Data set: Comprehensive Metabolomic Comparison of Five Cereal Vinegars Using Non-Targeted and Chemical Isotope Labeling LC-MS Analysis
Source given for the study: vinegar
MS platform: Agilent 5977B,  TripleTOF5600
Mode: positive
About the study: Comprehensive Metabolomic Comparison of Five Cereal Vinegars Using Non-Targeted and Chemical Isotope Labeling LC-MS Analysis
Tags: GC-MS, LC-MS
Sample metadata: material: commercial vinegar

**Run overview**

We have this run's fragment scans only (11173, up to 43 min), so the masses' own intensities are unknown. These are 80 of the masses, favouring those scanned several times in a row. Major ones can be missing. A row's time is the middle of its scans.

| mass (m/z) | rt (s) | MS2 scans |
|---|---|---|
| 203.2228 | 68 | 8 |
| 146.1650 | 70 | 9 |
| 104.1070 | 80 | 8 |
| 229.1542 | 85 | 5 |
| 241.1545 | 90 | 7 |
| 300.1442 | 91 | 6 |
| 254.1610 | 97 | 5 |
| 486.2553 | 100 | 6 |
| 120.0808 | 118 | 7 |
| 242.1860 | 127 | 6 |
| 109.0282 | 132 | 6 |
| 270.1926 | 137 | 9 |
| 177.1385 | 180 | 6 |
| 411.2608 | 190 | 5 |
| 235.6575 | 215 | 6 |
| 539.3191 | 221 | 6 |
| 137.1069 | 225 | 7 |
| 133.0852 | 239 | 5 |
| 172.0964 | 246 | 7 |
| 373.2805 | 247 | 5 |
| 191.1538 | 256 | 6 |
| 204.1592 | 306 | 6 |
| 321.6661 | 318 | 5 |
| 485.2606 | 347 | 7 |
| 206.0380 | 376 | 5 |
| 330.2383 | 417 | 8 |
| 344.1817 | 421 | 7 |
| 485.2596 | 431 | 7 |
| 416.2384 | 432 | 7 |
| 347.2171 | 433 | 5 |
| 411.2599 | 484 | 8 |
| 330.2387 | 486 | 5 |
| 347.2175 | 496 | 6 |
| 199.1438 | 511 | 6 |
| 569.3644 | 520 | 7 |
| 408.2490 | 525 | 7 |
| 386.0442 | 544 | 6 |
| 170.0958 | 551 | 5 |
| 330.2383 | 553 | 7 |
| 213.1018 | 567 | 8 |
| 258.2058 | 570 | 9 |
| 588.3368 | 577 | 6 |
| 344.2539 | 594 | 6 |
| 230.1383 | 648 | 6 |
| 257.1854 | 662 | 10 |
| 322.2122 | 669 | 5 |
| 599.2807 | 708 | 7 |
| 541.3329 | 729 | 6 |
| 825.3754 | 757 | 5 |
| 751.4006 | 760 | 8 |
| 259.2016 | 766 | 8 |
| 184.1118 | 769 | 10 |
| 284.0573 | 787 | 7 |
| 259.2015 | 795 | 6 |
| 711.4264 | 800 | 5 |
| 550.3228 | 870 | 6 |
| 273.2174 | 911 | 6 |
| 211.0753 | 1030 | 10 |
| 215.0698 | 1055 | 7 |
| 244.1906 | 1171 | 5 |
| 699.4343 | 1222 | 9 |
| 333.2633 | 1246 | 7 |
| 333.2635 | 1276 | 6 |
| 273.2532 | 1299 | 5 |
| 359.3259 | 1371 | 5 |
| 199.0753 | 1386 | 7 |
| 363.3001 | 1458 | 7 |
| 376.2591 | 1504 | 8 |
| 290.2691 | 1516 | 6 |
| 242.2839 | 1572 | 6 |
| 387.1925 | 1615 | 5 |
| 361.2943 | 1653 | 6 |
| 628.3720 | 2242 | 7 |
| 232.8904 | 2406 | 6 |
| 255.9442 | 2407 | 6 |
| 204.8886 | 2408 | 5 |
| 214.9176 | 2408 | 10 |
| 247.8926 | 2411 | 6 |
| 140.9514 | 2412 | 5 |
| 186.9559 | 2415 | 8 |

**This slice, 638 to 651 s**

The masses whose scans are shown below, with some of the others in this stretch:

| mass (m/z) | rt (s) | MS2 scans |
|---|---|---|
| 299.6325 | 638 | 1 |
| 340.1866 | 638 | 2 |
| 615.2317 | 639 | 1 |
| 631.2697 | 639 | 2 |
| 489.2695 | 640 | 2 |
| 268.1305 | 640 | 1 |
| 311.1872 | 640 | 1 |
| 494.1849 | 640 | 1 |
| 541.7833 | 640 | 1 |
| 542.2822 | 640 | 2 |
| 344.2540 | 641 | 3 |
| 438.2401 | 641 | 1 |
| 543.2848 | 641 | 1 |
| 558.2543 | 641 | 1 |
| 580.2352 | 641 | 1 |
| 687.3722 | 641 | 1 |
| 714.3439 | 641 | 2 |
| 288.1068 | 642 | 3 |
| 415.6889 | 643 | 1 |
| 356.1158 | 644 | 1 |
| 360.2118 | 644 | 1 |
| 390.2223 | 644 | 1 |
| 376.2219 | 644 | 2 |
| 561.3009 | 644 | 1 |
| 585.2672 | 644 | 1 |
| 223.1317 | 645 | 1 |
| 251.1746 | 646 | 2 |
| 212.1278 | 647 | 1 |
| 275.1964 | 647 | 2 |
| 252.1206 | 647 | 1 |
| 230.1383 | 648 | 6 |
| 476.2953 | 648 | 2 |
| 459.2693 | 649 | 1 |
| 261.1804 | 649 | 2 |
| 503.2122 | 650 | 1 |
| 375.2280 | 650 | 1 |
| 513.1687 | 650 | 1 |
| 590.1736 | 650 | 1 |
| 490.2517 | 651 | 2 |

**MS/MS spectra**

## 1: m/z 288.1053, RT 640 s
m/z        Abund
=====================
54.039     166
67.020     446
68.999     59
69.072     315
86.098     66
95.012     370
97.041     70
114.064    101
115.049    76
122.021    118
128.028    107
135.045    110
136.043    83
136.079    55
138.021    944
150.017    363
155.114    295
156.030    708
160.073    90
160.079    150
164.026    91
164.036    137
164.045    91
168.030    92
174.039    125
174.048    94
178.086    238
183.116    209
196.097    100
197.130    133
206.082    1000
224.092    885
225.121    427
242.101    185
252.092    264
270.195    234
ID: Neutral losses: CH2O2 to 242.101.

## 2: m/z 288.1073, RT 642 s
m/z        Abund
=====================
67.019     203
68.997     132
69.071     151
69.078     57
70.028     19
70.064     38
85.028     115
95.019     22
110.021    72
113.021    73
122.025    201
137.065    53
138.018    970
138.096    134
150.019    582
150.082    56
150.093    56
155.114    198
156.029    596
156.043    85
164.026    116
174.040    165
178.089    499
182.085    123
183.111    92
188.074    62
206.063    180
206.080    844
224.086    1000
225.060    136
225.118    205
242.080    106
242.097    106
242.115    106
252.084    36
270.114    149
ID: C12H18NO7+; most likely C12H17NO7 as [M+H]+. No structure assigned. (p = 0.95). Likely class: Carboxylic acids and derivatives.
Assigned peaks: m/z 242.080 C11H14O6+• | m/z 206.080 C11H12NO3+ | m/z 174.040 C6H8NO5+ loss of C6H10O2 | m/z 156.029 C6H6NO4+ loss of C6H12O3 | m/z 150.093 C9H12NO+ loss of C3H6O6 | m/z 150.019 C7H4NO3+ | m/z 138.018 C6H4NO3+ loss of C6H14O4 | m/z 122.025 C6H4NO2+ loss of C6H14O5 | m/z 85.028 C4H5O2+ | m/z 68.997 C3HO2+ | m/z 67.019 C4H3O+

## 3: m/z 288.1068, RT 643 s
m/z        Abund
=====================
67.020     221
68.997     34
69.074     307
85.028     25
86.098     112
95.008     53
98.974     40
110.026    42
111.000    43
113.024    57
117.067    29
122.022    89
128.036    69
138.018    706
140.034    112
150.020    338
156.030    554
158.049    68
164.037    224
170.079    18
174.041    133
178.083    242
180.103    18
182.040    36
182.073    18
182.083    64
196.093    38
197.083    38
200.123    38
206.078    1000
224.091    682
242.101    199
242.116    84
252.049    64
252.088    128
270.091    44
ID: C12H18NO7+; most likely C12H17NO7 as [M+H]+. No structure assigned. (p = 0.94). Likely class: Carboxylic acids and derivatives.
Assigned peaks: m/z 252.088 C12H14NO5+ loss of 2 H2O | m/z 242.101 C11H16NO5+ loss of CH2O2 | m/z 224.091 C11H14NO4+ loss of CH2O2 + H2O | m/z 182.083 C9H12NO3+ loss of C3H6O4 | m/z 174.041 C6H8NO5+ loss of C6H10O2 | m/z 156.030 C6H6NO4+ loss of C6H12O3 | m/z 150.020 C7H4NO3+ | m/z 140.034 C6H6NO3+ loss of C6H12O4 | m/z 138.018 C6H4NO3+ loss of C6H14O4 | m/z 113.024 C5H5O3+ loss of C7H13NO4

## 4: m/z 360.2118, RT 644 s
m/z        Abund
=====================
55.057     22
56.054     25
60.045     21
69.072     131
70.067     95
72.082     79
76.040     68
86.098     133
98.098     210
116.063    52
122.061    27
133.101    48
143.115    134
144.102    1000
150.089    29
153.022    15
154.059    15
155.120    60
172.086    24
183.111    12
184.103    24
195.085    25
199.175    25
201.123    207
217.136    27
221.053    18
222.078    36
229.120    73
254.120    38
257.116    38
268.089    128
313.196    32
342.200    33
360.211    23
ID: The ion is C16H30N3O6+. Another ion of the same compound would help confirm this. (p = 0.91).
Assigned peaks: m/z 360.211 C16H30N3O6+ (precursor) | m/z 229.120 C10H17N2O4+ loss of C6H13NO2 | m/z 201.123 C9H17N2O3+ loss of C7H13NO3 | m/z 144.102 C7H14NO2+ | m/z 133.101 C10H13+ | m/z 76.040 C2H6NO2+ | m/z 72.082 C4H10N+

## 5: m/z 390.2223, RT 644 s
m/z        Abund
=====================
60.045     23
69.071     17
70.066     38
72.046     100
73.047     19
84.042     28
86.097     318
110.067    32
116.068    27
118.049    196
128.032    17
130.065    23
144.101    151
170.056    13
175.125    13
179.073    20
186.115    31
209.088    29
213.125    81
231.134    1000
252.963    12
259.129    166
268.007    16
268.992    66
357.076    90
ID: C17H32N3O7+; most likely C17H31N3O7 as [M+H]+. No structure assigned. (p = 0.97).
Assigned peaks: m/z 259.129 C11H19N2O5+ loss of C6H13NO2 | m/z 231.134 C10H19N2O4+ loss of C7H13NO3 | m/z 118.049 C4H8NO3+ | m/z 86.097 C5H12N+

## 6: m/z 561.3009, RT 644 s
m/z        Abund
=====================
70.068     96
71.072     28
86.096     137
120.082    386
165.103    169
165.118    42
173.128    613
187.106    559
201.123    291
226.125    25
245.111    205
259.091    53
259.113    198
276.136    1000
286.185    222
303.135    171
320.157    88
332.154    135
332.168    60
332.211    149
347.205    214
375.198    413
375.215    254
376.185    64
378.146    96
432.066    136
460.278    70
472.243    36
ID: Fragments with one fitting formula: 120.082 C8H10N+, 86.096 C5H12N+. Commonly read as 120.082 (phenylalanine immonium), though other structures fit.

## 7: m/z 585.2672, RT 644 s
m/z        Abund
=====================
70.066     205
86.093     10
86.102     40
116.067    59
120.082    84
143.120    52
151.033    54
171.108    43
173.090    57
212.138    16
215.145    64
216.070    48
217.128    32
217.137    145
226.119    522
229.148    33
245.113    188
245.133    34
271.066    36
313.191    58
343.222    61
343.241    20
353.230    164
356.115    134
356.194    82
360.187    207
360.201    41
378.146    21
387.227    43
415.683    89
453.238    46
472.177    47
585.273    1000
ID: Fragments with one fitting formula: 120.082 C8H10N+, 70.066 C4H8N+. Commonly read as 120.082 (phenylalanine immonium), 70.066 (proline immonium), though other structures fit.

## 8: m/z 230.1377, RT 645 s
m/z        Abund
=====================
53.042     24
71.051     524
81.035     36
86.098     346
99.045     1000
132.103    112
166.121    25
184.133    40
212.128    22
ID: The ion is C11H20NO4+. Another ion of the same compound would help confirm this. (p = 0.92).
Assigned peaks: m/z 132.103 C6H14NO2+ loss of C5H6O2 | m/z 99.045 C5H7O2+ loss of C6H13NO2

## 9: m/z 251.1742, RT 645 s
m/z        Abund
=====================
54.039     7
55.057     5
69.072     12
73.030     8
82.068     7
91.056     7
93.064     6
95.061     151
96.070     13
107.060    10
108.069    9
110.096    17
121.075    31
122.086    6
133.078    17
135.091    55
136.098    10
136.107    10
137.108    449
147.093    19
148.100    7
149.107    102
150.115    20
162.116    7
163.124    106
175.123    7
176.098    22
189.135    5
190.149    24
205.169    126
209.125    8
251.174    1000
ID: C14H23N2O2+; most likely C14H22N2O2 as [M+H]+. No structure assigned. (p = 0.87).
Assigned peaks: m/z 251.174 C14H23N2O2+ (precursor) | m/z 163.124 C10H15N2+ loss of C4H8O2 | m/z 149.107 C9H13N2+ loss of C5H10O2 | m/z 147.093 C9H11N2+ loss of C5H12O2 | m/z 137.108 C8H13N2+ loss of C6H10O2 | m/z 135.091 C8H11N2+ loss of C6H12O2 | m/z 95.061 C5H7N2+ loss of C9H16O2

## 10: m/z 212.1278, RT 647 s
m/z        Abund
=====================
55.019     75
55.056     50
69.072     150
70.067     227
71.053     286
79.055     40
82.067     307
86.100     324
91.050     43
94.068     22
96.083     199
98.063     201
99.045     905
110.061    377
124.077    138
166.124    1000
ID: The ion is C11H18NO3+. (p = 1.00).
Candidates, with the chance of each: 4-methyl-2-(4-oxopentanoylamino)pentanoic acid, CC(=O)CCC(=O)NC(CC(C)C)C(=O)O as [M+H-H2O]+ (39%) | 4-methyl-2-(pent-4-ynoylamino)pentanoic acid, C#CCCC(=O)NC(CC(C)C)C(=O)O as [M+H]+ (3%) | something else (58%)
Assigned peaks: m/z 166.124 C10H16NO+ loss of CH2O2 | m/z 124.077 C7H10NO+ loss of C4H8O2 | m/z 110.061 C6H8NO+ loss of C5H10O2 | m/z 99.045 C5H7O2+ loss of C6H11NO | m/z 79.055 C6H7+ loss of C5H11NO3

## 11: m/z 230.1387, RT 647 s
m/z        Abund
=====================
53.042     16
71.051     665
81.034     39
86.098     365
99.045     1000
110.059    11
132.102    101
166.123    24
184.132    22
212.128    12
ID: C11H20NO4+; most likely C11H19NO4 as [M+H]+. No structure assigned. (p = 0.99). Likely class: Carboxylic acids and derivatives.
Candidates for C11H19NO4 [M+H]+, with the chance of each: 4-methyl-2-(4-oxopentanoylamino)pentanoic acid, CC(=O)CCC(=O)NC(CC(C)C)C(=O)O (46%) | something else (54%)
Assigned peaks: m/z 132.102 C6H14NO2+ loss of C5H6O2 | m/z 99.045 C5H7O2+ loss of C6H13NO2

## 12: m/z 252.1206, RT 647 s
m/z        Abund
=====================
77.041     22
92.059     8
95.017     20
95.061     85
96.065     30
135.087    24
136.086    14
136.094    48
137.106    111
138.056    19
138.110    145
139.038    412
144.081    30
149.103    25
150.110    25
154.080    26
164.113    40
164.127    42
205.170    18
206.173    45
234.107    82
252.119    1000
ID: Appears at about the same time as scan 11, and together they fit one molecule, C11H19NO4, as [M+H]+ there and [M+Na]+ here. The ion is then C11H19NNaO4+.

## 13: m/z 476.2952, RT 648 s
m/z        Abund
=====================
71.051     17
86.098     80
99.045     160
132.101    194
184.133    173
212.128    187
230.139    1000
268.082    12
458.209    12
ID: Comes out with scan 11, and the two masses fit one molecule, C11H19NO4, as [M+H]+ there and [2M+NH4]+ here. The ion is then C22H42N3O8+.
Assigned peaks: m/z 230.139 C11H20NO4+ | m/z 212.128 C11H18NO3+ | m/z 184.133 C10H18NO2+ | m/z 132.101 C6H14NO2+ | m/z 99.045 C5H7O2+

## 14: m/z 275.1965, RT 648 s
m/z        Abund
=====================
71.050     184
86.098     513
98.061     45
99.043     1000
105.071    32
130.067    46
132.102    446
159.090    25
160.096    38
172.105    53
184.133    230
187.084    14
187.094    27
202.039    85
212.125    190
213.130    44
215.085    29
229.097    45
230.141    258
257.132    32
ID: Ion formula probably C13H27N2O4+. (p = 0.86).
Assigned peaks: m/z 184.133 C10H18NO2+ loss of C3H9NO2 | m/z 132.102 C6H14NO2+ loss of C7H13NO2 | m/z 99.043 C5H7O2+ loss of C8H20N2O2 | m/z 98.061 C5H8NO+ loss of C8H19NO3 | m/z 86.098 C5H12N+ loss of C8H15NO4 | m/z 71.050 C4H7O+

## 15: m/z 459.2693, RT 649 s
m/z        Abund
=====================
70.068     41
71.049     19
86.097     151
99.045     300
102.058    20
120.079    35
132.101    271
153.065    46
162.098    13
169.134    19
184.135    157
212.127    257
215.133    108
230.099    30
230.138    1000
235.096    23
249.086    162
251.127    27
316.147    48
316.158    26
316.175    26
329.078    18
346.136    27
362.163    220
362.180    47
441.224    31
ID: Appears at about the same time as scan 11, and the two masses fit one molecule, C11H19NO4, as [M+H]+ there and [2M+H]+ here. So this ion is probably C22H39N2O8+.
Assigned peaks: m/z 362.180 C16H28NO8+ loss of C6H11N | m/z 249.086 C12H13N2O4+ | m/z 230.138 C11H20NO4+ | m/z 212.127 C11H18NO3+ | m/z 153.065 C7H9N2O2+ | m/z 99.045 C5H7O2+ | m/z 86.097 C5H12N+

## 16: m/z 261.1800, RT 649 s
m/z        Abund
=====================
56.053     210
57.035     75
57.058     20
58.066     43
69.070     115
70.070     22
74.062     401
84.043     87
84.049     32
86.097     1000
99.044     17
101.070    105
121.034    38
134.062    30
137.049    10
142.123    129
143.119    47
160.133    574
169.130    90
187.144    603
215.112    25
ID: C12H25N2O4+; most likely C12H24N2O4 as [M+H]+. No structure assigned. (p = 0.99). Likely class: Carboxylic acids and derivatives.
Candidates for C12H24N2O4 [M+H]+, with the chance of each: CCOC(=O)C(NC(=O)C(N)C(C)O)C(C)CC (in silico) (19%) | something else (81%)
Assigned peaks: m/z 187.144 C9H19N2O2+ loss of C3H6O2 | m/z 160.133 C8H18NO2+ loss of C4H7NO2 | m/z 142.123 C8H16NO+ loss of C4H9NO3 | m/z 101.070 C4H9N2O+ loss of C8H16O3 | m/z 86.097 C5H12N+ loss of C7H13NO4 | m/z 69.070 C5H9+ loss of C7H16N2O4 | m/z 58.066 C3H8N+

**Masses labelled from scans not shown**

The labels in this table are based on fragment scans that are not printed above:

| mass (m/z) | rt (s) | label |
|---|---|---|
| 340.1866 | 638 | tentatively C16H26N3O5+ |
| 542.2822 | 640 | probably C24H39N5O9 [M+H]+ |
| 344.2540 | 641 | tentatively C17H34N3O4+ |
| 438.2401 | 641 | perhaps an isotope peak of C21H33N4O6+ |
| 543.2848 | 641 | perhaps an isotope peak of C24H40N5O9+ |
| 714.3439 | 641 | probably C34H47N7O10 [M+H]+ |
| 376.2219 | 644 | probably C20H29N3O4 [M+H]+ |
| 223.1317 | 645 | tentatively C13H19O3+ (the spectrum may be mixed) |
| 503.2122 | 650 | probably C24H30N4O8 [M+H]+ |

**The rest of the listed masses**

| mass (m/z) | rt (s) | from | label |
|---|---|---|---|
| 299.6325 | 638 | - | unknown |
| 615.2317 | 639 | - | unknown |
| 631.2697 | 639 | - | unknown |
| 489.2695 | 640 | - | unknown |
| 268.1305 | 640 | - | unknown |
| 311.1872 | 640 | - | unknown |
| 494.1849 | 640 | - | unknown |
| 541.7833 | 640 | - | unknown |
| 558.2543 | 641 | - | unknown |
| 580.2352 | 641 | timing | probably [M+K]+ of the molecule that gives 542.2822 (C24H39N5O9) |
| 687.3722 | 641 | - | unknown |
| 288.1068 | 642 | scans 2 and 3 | probably C12H17NO7 [M+H]+ |
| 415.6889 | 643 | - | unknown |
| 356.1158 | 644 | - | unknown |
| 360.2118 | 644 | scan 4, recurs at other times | probably C16H30N3O6+ (perhaps background, or a peak's tail) |
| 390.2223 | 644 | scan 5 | probably C17H31N3O7 [M+H]+ |
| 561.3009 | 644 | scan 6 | unknown |
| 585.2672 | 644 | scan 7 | unknown |
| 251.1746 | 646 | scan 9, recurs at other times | probably C14H22N2O2 [M+H]+ (perhaps background, or a peak's tail) |
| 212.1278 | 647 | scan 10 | C11H18NO3+ |
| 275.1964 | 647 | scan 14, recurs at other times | tentatively C13H27N2O4+ (perhaps background, or a peak's tail) |
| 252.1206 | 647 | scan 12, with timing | probably [M+Na]+ of the molecule that gives 230.1383 (C11H19NO4) |
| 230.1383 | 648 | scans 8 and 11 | probably C11H19NO4 [M+H]+ |
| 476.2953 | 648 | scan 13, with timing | probably [2M+NH4]+ of the molecule that gives 230.1383 (C11H19NO4) |
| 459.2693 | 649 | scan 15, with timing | probably [2M+H]+ of the molecule that gives 230.1383 (C11H19NO4) |
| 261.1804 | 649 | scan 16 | probably C12H24N2O4 [M+H]+ |
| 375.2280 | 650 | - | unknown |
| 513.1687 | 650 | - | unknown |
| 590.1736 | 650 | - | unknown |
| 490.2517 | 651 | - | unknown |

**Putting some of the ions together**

- At 640 s, 2 masses probably come from one molecule, C24H39N5O9: 542.2822 [M+H]+ and 580.2352 [M+K]+.
- At 648 s, 4 masses probably come from one molecule, C11H19NO4: 230.1383 [M+H]+, 252.1206 [M+Na]+, 459.2693 [2M+H]+ and 476.2953 [2M+NH4]+.